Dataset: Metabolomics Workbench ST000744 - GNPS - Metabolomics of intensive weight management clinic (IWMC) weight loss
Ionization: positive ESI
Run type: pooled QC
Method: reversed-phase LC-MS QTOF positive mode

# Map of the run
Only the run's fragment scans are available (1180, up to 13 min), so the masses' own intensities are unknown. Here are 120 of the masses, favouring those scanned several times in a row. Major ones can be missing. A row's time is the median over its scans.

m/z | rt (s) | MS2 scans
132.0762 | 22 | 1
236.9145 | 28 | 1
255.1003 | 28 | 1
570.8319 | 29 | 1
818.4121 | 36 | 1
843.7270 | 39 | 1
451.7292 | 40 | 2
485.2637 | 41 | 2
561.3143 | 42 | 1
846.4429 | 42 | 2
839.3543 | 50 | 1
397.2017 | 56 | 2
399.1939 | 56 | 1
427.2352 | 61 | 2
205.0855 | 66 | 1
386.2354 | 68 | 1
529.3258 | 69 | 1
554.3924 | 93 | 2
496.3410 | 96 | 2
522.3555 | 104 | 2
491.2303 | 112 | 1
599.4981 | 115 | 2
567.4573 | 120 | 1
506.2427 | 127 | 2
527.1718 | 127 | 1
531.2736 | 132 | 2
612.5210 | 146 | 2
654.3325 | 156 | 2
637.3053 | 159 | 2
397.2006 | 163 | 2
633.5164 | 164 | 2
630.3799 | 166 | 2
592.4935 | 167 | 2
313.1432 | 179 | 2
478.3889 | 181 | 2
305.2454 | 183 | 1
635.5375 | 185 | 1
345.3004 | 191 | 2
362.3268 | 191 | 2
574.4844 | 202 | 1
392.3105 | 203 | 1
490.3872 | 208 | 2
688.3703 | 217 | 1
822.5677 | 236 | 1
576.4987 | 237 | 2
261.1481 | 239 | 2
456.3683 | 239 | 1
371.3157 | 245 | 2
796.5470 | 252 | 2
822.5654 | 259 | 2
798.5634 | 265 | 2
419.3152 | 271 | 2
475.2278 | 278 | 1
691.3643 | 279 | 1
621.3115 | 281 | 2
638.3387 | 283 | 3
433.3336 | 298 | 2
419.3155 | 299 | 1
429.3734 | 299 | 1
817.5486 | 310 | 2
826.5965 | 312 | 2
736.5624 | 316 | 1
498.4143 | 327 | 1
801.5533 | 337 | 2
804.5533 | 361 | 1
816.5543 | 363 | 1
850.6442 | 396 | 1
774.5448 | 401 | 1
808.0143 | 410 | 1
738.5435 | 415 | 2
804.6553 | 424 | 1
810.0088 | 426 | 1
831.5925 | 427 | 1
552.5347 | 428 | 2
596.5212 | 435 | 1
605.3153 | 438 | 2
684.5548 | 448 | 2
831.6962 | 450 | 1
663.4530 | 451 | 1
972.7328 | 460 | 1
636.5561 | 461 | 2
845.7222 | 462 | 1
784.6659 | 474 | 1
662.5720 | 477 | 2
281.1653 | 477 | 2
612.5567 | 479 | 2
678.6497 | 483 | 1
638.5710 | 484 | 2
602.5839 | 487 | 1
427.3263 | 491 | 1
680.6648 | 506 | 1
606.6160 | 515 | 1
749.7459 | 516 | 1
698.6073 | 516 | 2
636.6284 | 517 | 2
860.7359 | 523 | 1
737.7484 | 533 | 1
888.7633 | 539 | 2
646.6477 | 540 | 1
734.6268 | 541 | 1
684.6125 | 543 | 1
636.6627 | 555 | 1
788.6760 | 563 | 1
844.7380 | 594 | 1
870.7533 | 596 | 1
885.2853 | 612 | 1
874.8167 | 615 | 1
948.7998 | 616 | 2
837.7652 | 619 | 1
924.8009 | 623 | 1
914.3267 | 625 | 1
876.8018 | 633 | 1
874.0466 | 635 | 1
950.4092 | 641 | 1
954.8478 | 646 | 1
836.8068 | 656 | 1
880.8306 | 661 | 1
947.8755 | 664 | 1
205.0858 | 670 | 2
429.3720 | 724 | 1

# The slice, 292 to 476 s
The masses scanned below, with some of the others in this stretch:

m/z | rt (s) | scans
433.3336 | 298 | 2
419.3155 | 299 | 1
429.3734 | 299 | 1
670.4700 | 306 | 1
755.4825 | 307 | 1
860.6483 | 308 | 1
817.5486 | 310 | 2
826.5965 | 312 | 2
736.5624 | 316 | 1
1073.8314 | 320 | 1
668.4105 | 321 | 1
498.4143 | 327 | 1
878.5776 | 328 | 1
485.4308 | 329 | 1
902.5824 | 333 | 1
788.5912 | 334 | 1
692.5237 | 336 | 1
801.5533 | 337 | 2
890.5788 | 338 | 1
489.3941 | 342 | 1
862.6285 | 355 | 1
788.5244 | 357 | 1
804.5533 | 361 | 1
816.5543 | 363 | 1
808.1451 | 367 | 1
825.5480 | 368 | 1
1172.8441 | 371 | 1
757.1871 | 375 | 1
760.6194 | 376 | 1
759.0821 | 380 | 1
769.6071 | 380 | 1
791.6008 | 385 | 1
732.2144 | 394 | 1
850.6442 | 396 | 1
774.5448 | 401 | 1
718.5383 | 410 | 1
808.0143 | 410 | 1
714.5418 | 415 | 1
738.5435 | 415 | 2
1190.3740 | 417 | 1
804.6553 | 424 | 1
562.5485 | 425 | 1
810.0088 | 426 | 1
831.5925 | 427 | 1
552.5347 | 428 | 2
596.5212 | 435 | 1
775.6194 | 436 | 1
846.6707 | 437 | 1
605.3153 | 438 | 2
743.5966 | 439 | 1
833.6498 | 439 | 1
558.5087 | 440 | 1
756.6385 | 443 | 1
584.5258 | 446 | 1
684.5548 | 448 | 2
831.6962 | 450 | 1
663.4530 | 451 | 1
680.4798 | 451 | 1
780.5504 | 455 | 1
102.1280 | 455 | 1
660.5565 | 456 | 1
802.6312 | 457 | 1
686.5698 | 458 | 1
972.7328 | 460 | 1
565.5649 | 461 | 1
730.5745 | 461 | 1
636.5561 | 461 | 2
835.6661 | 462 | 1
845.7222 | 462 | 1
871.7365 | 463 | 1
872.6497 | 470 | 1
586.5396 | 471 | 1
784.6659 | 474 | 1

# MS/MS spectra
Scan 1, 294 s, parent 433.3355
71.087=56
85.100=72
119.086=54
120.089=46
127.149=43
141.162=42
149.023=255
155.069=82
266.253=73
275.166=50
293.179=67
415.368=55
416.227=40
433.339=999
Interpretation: Small ions: 119.086 C9H11+, 85.100 C6H13+.

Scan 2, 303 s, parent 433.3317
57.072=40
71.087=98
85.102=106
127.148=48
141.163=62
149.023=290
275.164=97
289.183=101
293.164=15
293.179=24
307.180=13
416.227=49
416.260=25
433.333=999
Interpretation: C27H45O4+; most likely C27H44O4 as [M+H]+. No structure assigned. Confidence 0.92. Likely class: Benzene and substituted derivatives. This scan alone may not settle the call.
Chance of each structure for C27H44O4 [M+H]+:
- 2-O-decyl 1-O-nonyl benzene-1,2-dicarboxylate, CCCCCCCCCCOC(=O)c1ccccc1C(=O)OCCCCCCCCC: 0.13
- none of these: 0.87
Peak formulas, by exact mass:
- 433.333 precursor
- 275.164 C17H23O3+ (C10H22O lost)
- 149.023 C8H5O3+
- 141.163 C10H21+
- 127.148 C9H19+

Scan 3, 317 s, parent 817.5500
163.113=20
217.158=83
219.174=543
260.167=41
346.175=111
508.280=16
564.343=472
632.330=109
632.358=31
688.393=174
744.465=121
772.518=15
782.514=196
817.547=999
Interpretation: C48H73N4O7+; most likely C48H69N3O7 as [M+NH4]+. No structure assigned. Confidence 0.74. Likely class: Benzene and substituted derivatives.
Chance of each structure for C48H69N3O7 [M+NH4]+:
- CC(C)(C)c1cc(Cn2c(=O)n(Cc3cc(C(C)(C)C)c(O)c(C(C)(C)C)c3)c(=O)n(C(O)c3cc(C(C)(C)C)c(O)c(C(C)(C)C)c3)c2=O)cc(C(C)(C)C)c1O (in silico): 0.12
- CC(C)(C)c1cc(Cn2c(=O)n(Cc3cc(C(C)(C)C)c(O)c(C(C)(C)C)c3)c(=O)n(Cc3cc(C(C)(C)C)c(O)c(C(C)(C)CO)c3)c2=O)cc(C(C)(C)C)c1O (in silico): 0.04
- none of these: 0.84
Peak formulas, by exact mass:
- 817.547 precursor
- 688.393 C40H54N3O7+ (C8H19N lost)
- 632.358 C38H50NO7+ (C10H23N3 lost)
- 632.330 C36H46N3O7+ (C12H27N lost)
- 564.343 C33H46N3O5+
- 346.175 C18H24N3O4+
- 219.174 C15H23O+
- 217.158 C15H21O+

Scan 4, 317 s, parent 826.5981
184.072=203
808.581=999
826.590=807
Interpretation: C46H85NO9P+; most likely C46H84NO9P as [M+H]+. No structure assigned. Confidence 0.84. Likely class: Glycerophospholipids.
Peak formulas, by exact mass:
- 826.590 precursor
- 808.581 C46H83NO8P+ (H2O lost)

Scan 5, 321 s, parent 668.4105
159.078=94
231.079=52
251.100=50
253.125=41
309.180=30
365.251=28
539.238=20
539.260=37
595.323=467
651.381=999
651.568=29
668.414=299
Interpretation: Formula candidates: C34H58N3O10+, score 0.34. Precursor loses NH3 to 651.381.

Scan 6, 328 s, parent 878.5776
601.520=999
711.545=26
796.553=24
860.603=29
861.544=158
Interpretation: Fragments are those of a phosphatidylinositol. Mass fits PI 36:3, C45H81O13P, as [M+NH4]+.
Peak formulas, by exact mass:
- 861.544 C45H82O13P+ (NH3 lost)
- 601.520 C39H69O4+

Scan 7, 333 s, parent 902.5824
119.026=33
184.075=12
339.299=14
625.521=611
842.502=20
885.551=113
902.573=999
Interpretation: Ion formula C47H85NO13P+; adduct and structure open. Confidence 1.00. Likely class: Glycerophospholipids.
Peak formulas, by exact mass:
- 902.573 precursor
- 885.551 C47H82O13P+ (NH3 lost)

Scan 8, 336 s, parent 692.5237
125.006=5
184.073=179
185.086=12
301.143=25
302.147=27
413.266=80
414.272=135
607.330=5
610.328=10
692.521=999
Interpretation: phosphatidylcholine; PC 29:0; C37H74NO8P; [M+H]+.
Peak formulas, by exact mass:
- 692.521 precursor
- 413.266 C19H42O7P+
- 301.143 C18H21O4+
- 184.073 C5H15NO4P+

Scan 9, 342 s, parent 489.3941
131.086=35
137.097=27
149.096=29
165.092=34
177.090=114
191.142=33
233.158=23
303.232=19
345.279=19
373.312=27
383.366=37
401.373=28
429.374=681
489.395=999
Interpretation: Ion formula C31H53O4+; adduct and structure open. Confidence 0.98.
Peak formulas, by exact mass:
- 489.395 precursor
- 429.374 C29H49O2+ (C2H4O2 lost)
- 383.366 C28H47+ (C3H6O4 lost)
- 191.142 C13H19O+
- 177.090 C11H13O2+
- 149.096 C10H13O+
- 131.086 C10H11+

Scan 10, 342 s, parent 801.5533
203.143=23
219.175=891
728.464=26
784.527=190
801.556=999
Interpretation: [M+NH4]+ of C48H69N3O6; best candidate, uncertain: Irganox 3114, CC(C)(C)c1cc(Cn2c(=O)n(Cc3cc(C(C)(C)C)c(O)c(C(C)(C)C)c3)c(=O)n(Cc3cc(C(C)(C)C)c(O)c(C(C)(C)C)c3)c2=O)cc(C(C)(C)C)c1O. Confidence 0.65. Likely class: Benzene and substituted derivatives.
Chance of each structure for C48H69N3O6 [M+NH4]+:
- Irganox 3114, CC(C)(C)c1cc(Cn2c(=O)n(Cc3cc(C(C)(C)C)c(O)c(C(C)(C)C)c3)c(=O)n(Cc3cc(C(C)(C)C)c(O)c(C(C)(C)C)c3)c2=O)cc(C(C)(C)C)c1O: 0.65
- none of these: 0.35
Peak formulas, by exact mass:
- 801.556 precursor
- 784.527 C48H70N3O6+ (NH3 lost)
- 219.175 C15H23O+

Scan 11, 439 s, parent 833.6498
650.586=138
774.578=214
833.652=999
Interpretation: [M+Na]+ of SM 42:3;O2, C47H91N2O6P. Confidence 1.00.
Peak formulas, by exact mass:
- 833.652 precursor
- 774.578 C44H82NNaO6P+ (C3H9N lost)

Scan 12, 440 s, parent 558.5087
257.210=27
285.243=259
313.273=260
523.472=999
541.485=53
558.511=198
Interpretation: Level 3: DG 14:0_16:0 | C33H64O5 | [M+NH4]+.
Peak formulas, by exact mass:
- 558.511 precursor
- 541.485 C33H65O5+ (NH3 lost)
- 523.472 C33H63O4+ (H2O + NH3 lost)
- 313.273 C19H37O3+
- 285.243 C17H33O3+

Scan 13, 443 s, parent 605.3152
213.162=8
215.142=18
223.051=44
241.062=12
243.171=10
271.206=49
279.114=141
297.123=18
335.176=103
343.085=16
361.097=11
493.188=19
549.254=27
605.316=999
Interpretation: Putatively Bis (2,4-di-tert-butylphenyl) pentaerythritol diphosphite (C33H50O6P2, [M+H]+): c1(C(C)(C)C)ccc(OP2OCC3(CO2)COP(Oc2ccc(C(C)(C)C)cc2C(C)(C)C)OC3)c(C(C)(C)C)c1.
Peak formulas, by exact mass:
- 605.316 precursor
- 279.114 C15H20O3P+
- 271.206 C19H27O+
- 223.051 C11H12O3P+
- 215.142 C15H19O+
- 213.162 C16H21+

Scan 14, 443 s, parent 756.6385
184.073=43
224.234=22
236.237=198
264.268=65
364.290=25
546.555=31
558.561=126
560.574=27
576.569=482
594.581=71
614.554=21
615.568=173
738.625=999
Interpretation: C44H86NO8+; most likely C44H85NO8 as [M+H]+. No structure assigned. Confidence 0.99.
Peak formulas, by exact mass:
- 738.625 C44H84NO7+ (H2O lost)
- 615.568 C41H75O3+
- 594.581 C38H76NO3+ (C6H10O5 lost)
- 576.569 C38H74NO2+ (C6H12O6 lost)
- 558.561 C38H72NO+ (C6H14O7 lost)
- 264.268 C18H34N+
- 236.237 C16H30N+

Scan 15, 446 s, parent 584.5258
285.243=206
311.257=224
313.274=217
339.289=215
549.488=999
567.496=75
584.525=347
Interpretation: DG 32:1, C35H66O5, [M+NH4]+; diacylglycerol by its class-specific fragments.
Peak formulas, by exact mass:
- 584.525 precursor
- 567.496 C35H67O5+ (NH3 lost)
- 549.488 C35H65O4+ (H2O + NH3 lost)
- 339.289 C21H39O3+
- 313.274 C19H37O3+
- 311.257 C19H35O3+
- 285.243 C17H33O3+

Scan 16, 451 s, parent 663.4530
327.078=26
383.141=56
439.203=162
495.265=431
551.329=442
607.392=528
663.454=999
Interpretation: Level 2: Tris(2,4-di-tert-butylphenyl)phosphate | C42H63O4P | [M+H]+ | CC(C)(C)c1ccc(OP(=O)(Oc2ccc(C(C)(C)C)cc2C(C)(C)C)Oc2ccc(C(C)(C)C)cc2C(C)(C)C)c(C(C)(C)C)c1.
Peak formulas, by exact mass:
- 663.454 precursor
- 607.392 C38H56O4P+ (C4H8 lost)
- 551.329 C34H48O4P+ (C8H16 lost)
- 495.265 C30H40O4P+ (C12H24 lost)
- 439.203 C26H32O4P+
- 383.141 C22H24O4P+

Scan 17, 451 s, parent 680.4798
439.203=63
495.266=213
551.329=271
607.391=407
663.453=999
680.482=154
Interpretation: Appears at about the same time as scan 16, and together they fit one molecule, C42H63O4P, as [M+H]+ there and [M+NH4]+ here. Likely Tris(2,4-di-tert-butylphenyl)phosphate, CC(C)(C)c1ccc(OP(=O)(Oc2ccc(C(C)(C)C)cc2C(C)(C)C)Oc2ccc(C(C)(C)C)cc2C(C)(C)C)c(C(C)(C)C)c1 (C42H63O4P, [M+NH4]+). Confidence 0.73. Likely class: Organic phosphoric acids and derivatives.
Chance of each structure for C42H63O4P [M+NH4]+:
- Tris(2,4-di-tert-butylphenyl)phosphate, CC(C)(C)c1ccc(OP(=O)(Oc2ccc(C(C)(C)C)cc2C(C)(C)C)Oc2ccc(C(C)(C)C)cc2C(C)(C)C)c(C(C)(C)C)c1: 0.73
- tris(3,5-ditert-butylphenyl) phosphate, CC(C)(C)c1cc(OP(=O)(Oc2cc(C(C)(C)C)cc(C(C)(C)C)c2)Oc2cc(C(C)(C)C)cc(C(C)(C)C)c2)cc(C(C)(C)C)c1: 0.04
- none of these: 0.23
Peak formulas, by exact mass:
- 680.482 precursor
- 663.453 C42H64O4P+ (NH3 lost)
- 607.391 C38H56O4P+ (C4H11N lost)
- 551.329 C34H48O4P+ (C8H19N lost)
- 495.266 C30H40O4P+ (C12H27N lost)
- 439.203 C26H32O4P+

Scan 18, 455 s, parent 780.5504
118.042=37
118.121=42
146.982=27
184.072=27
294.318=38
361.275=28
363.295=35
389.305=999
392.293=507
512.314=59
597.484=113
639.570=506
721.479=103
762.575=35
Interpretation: C44H79NO8P+; most likely C44H78NO8P as [M+H]+. No structure assigned. Confidence 0.79.
Peak formulas, by exact mass:
- 721.479 C41H70O8P+ (C3H9N lost)
- 639.570 C43H75O3+ (CH4NO5P lost)
- 512.314 C27H47NO6P+
- 389.305 C25H41O3+

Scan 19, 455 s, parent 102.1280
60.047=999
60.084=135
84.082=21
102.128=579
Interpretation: Best ion formula, uncertain: C6H16N+.

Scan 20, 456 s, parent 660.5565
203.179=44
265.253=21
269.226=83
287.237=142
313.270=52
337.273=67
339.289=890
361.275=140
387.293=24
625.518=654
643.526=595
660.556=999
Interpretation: DG 18:1_20:4, C41H70O5, [M+NH4]+; diacylglycerol by its class-specific fragments. Double-bond positions are not determined.
Peak formulas, by exact mass:
- 660.556 precursor
- 643.526 C41H71O5+ (NH3 lost)
- 625.518 C41H69O4+ (H2O + NH3 lost)
- 361.275 C23H37O3+
- 339.289 C21H39O3+
- 337.273 C21H37O3+
- 287.237 C20H31O+
- 269.226 C20H29+
- 203.179 C15H23+

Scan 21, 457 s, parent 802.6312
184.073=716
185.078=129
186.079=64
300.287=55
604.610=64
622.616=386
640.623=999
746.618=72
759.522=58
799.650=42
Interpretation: Lipid: PC 37:1 (C45H88NO8P, [M+H]+).
Peak formulas, by exact mass:
- 640.623 C40H82NO4+ (C5H7O4P lost)
- 184.073 C5H15NO4P+

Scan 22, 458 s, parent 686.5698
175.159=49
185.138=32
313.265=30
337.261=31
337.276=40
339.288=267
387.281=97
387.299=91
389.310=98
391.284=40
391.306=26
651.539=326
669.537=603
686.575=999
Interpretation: Ion formula C43H76NO5+; adduct and structure open. This scan alone may not settle the call.

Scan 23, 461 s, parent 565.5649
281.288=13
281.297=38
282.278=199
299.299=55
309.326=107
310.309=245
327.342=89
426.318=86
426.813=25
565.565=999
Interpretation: Best ion formula, uncertain: C36H73N2O2+. The call may need more than this one scan. Confidence 0.67.
Chance of each structure for C36H72N2O2 [M+H]+:
- N-[2-(hexadecanoylamino)ethyl]octadecanamide, CCCCCCCCCCCCCCCCCC(=O)NCCNC(=O)CCCCCCCCCCCCCCC: 0.10
- CCCCCCCCCCCCCCCC(=O)NCCN(CC)C(=O)CCCCCCCCCCCCCCC (in silico): 0.04
- none of these: 0.86
Peak formulas, by exact mass:
- 565.565 precursor
- 310.309 C20H40NO+
- 309.326 C20H41N2+
- 282.278 C18H36NO+

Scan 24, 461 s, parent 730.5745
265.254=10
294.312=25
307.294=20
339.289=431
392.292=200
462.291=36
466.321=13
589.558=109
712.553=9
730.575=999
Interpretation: Tentatively the lipid PE O-36:2 (C41H80NO7P, [M+H]+). Confidence 0.55.
Peak formulas, by exact mass:
- 730.575 precursor
- 339.289 C21H39O3+

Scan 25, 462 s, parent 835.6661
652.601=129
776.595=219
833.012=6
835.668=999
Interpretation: [M+Na]+ of SM 42:2;O2, C47H93N2O6P. Confidence 0.99.
Peak formulas, by exact mass:
- 835.668 precursor
- 776.595 C44H84NNaO6P+ (C3H9N lost)

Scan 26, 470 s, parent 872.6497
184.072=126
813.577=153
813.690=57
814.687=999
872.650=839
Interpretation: Best ion formula, uncertain: C50H92NNaO7P+.

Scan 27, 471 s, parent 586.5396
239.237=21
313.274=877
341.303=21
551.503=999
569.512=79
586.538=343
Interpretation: DG 16:0_16:0, C35H68O5, [M+NH4]+; diacylglycerol by its class-specific fragments.
Peak formulas, by exact mass:
- 586.538 precursor
- 569.512 C35H69O5+ (NH3 lost)
- 551.503 C35H67O4+ (H2O + NH3 lost)
- 313.274 C19H37O3+

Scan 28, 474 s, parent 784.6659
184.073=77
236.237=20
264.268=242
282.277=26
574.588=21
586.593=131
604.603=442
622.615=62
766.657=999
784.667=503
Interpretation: C46H90NO8+; most likely C46H89NO8 as [M+H]+. No structure assigned. Confidence 1.00. Likely class: Sphingolipids.
Peak formulas, by exact mass:
- 784.667 precursor
- 766.657 C46H88NO7+ (H2O lost)
- 622.615 C40H80NO3+ (C6H10O5 lost)
- 604.603 C40H78NO2+ (C6H12O6 lost)
- 586.593 C40H76NO+ (C6H14O7 lost)
- 264.268 C18H34N+

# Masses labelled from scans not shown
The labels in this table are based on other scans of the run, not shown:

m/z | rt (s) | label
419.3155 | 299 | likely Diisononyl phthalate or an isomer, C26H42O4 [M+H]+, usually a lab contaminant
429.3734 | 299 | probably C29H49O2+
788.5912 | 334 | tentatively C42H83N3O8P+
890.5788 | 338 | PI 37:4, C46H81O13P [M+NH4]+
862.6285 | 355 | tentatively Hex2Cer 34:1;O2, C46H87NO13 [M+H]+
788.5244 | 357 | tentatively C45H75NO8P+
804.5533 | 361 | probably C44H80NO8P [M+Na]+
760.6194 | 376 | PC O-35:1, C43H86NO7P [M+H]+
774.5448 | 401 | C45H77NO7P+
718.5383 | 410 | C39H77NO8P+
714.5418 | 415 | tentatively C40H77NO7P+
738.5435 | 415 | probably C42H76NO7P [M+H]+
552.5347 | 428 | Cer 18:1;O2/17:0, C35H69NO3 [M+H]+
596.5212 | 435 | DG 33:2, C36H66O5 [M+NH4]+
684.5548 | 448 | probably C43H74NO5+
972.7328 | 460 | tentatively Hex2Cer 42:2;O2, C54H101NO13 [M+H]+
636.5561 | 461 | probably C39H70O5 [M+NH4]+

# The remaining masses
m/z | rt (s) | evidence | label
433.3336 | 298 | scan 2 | probably C27H44O4 [M+H]+
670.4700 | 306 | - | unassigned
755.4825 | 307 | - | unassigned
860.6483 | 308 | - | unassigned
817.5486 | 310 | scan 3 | probably C48H69N3O7 [M+NH4]+
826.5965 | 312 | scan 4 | probably C46H84NO9P [M+H]+
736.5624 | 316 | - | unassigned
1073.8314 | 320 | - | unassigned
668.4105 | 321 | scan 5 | unassigned
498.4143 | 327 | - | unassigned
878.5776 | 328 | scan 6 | PI 36:3, C45H81O13P [M+NH4]+
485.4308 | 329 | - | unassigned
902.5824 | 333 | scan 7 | C47H85NO13P+
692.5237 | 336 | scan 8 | PC 29:0, C37H74NO8P [M+H]+
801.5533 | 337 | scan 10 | tentatively Irganox 3114, C48H69N3O6 [M+NH4]+, usually a lab contaminant
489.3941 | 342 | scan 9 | C31H53O4+
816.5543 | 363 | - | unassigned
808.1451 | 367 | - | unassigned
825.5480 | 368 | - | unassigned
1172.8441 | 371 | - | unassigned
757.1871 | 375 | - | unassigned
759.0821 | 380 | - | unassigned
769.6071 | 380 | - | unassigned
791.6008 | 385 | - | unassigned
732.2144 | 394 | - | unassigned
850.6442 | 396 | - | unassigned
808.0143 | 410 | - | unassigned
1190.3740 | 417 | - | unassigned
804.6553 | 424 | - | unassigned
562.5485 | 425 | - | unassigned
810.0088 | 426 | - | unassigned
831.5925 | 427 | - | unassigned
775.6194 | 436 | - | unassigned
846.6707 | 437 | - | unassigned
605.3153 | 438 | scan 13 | putatively Bis (2,4-di-tert-butylphenyl) pentaerythritol diphosphite, C33H50O6P2 [M+H]+, usually a lab contaminant
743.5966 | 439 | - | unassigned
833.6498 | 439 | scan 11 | SM 42:3;O2, C47H91N2O6P [M+Na]+
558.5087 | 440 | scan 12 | DG 14:0_16:0, C33H64O5 [M+NH4]+
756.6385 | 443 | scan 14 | probably C44H85NO8 [M+H]+
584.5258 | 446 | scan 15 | DG 32:1, C35H66O5 [M+NH4]+
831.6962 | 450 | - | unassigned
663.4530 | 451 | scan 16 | putatively Tris(2,4-di-tert-butylphenyl)phosphate, C42H63O4P [M+H]+, usually a lab contaminant
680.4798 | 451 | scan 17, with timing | probably [M+NH4]+ of the molecule that gives 663.4530 (putatively Tris(2,4-di-tert-butylphenyl)phosphate), usually a lab contaminant
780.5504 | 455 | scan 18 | probably C44H78NO8P [M+H]+
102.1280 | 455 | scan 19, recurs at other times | tentatively C6H16N+ (perhaps background, or a peak's tail)
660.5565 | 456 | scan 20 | DG 18:1_20:4, C41H70O5 [M+NH4]+
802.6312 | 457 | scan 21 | PC 37:1, C45H88NO8P [M+H]+
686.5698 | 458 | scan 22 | probably C43H76NO5+
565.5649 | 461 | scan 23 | tentatively C36H73N2O2+
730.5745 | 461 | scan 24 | tentatively PE O-36:2, C41H80NO7P [M+H]+
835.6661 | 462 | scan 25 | SM 42:2;O2, C47H93N2O6P [M+Na]+
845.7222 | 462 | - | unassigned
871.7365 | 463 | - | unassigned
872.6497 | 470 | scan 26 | tentatively C50H92NNaO7P+
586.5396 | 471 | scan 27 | DG 16:0_16:0, C35H68O5 [M+NH4]+
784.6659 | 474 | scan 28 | probably C46H89NO8 [M+H]+

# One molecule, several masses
- At 451 s, 2 masses probably come from one molecule, putatively Tris(2,4-di-tert-butylphenyl)phosphate (C42H63O4P), usually a lab contaminant: 663.4530 [M+H]+ and 680.4798 [M+NH4]+.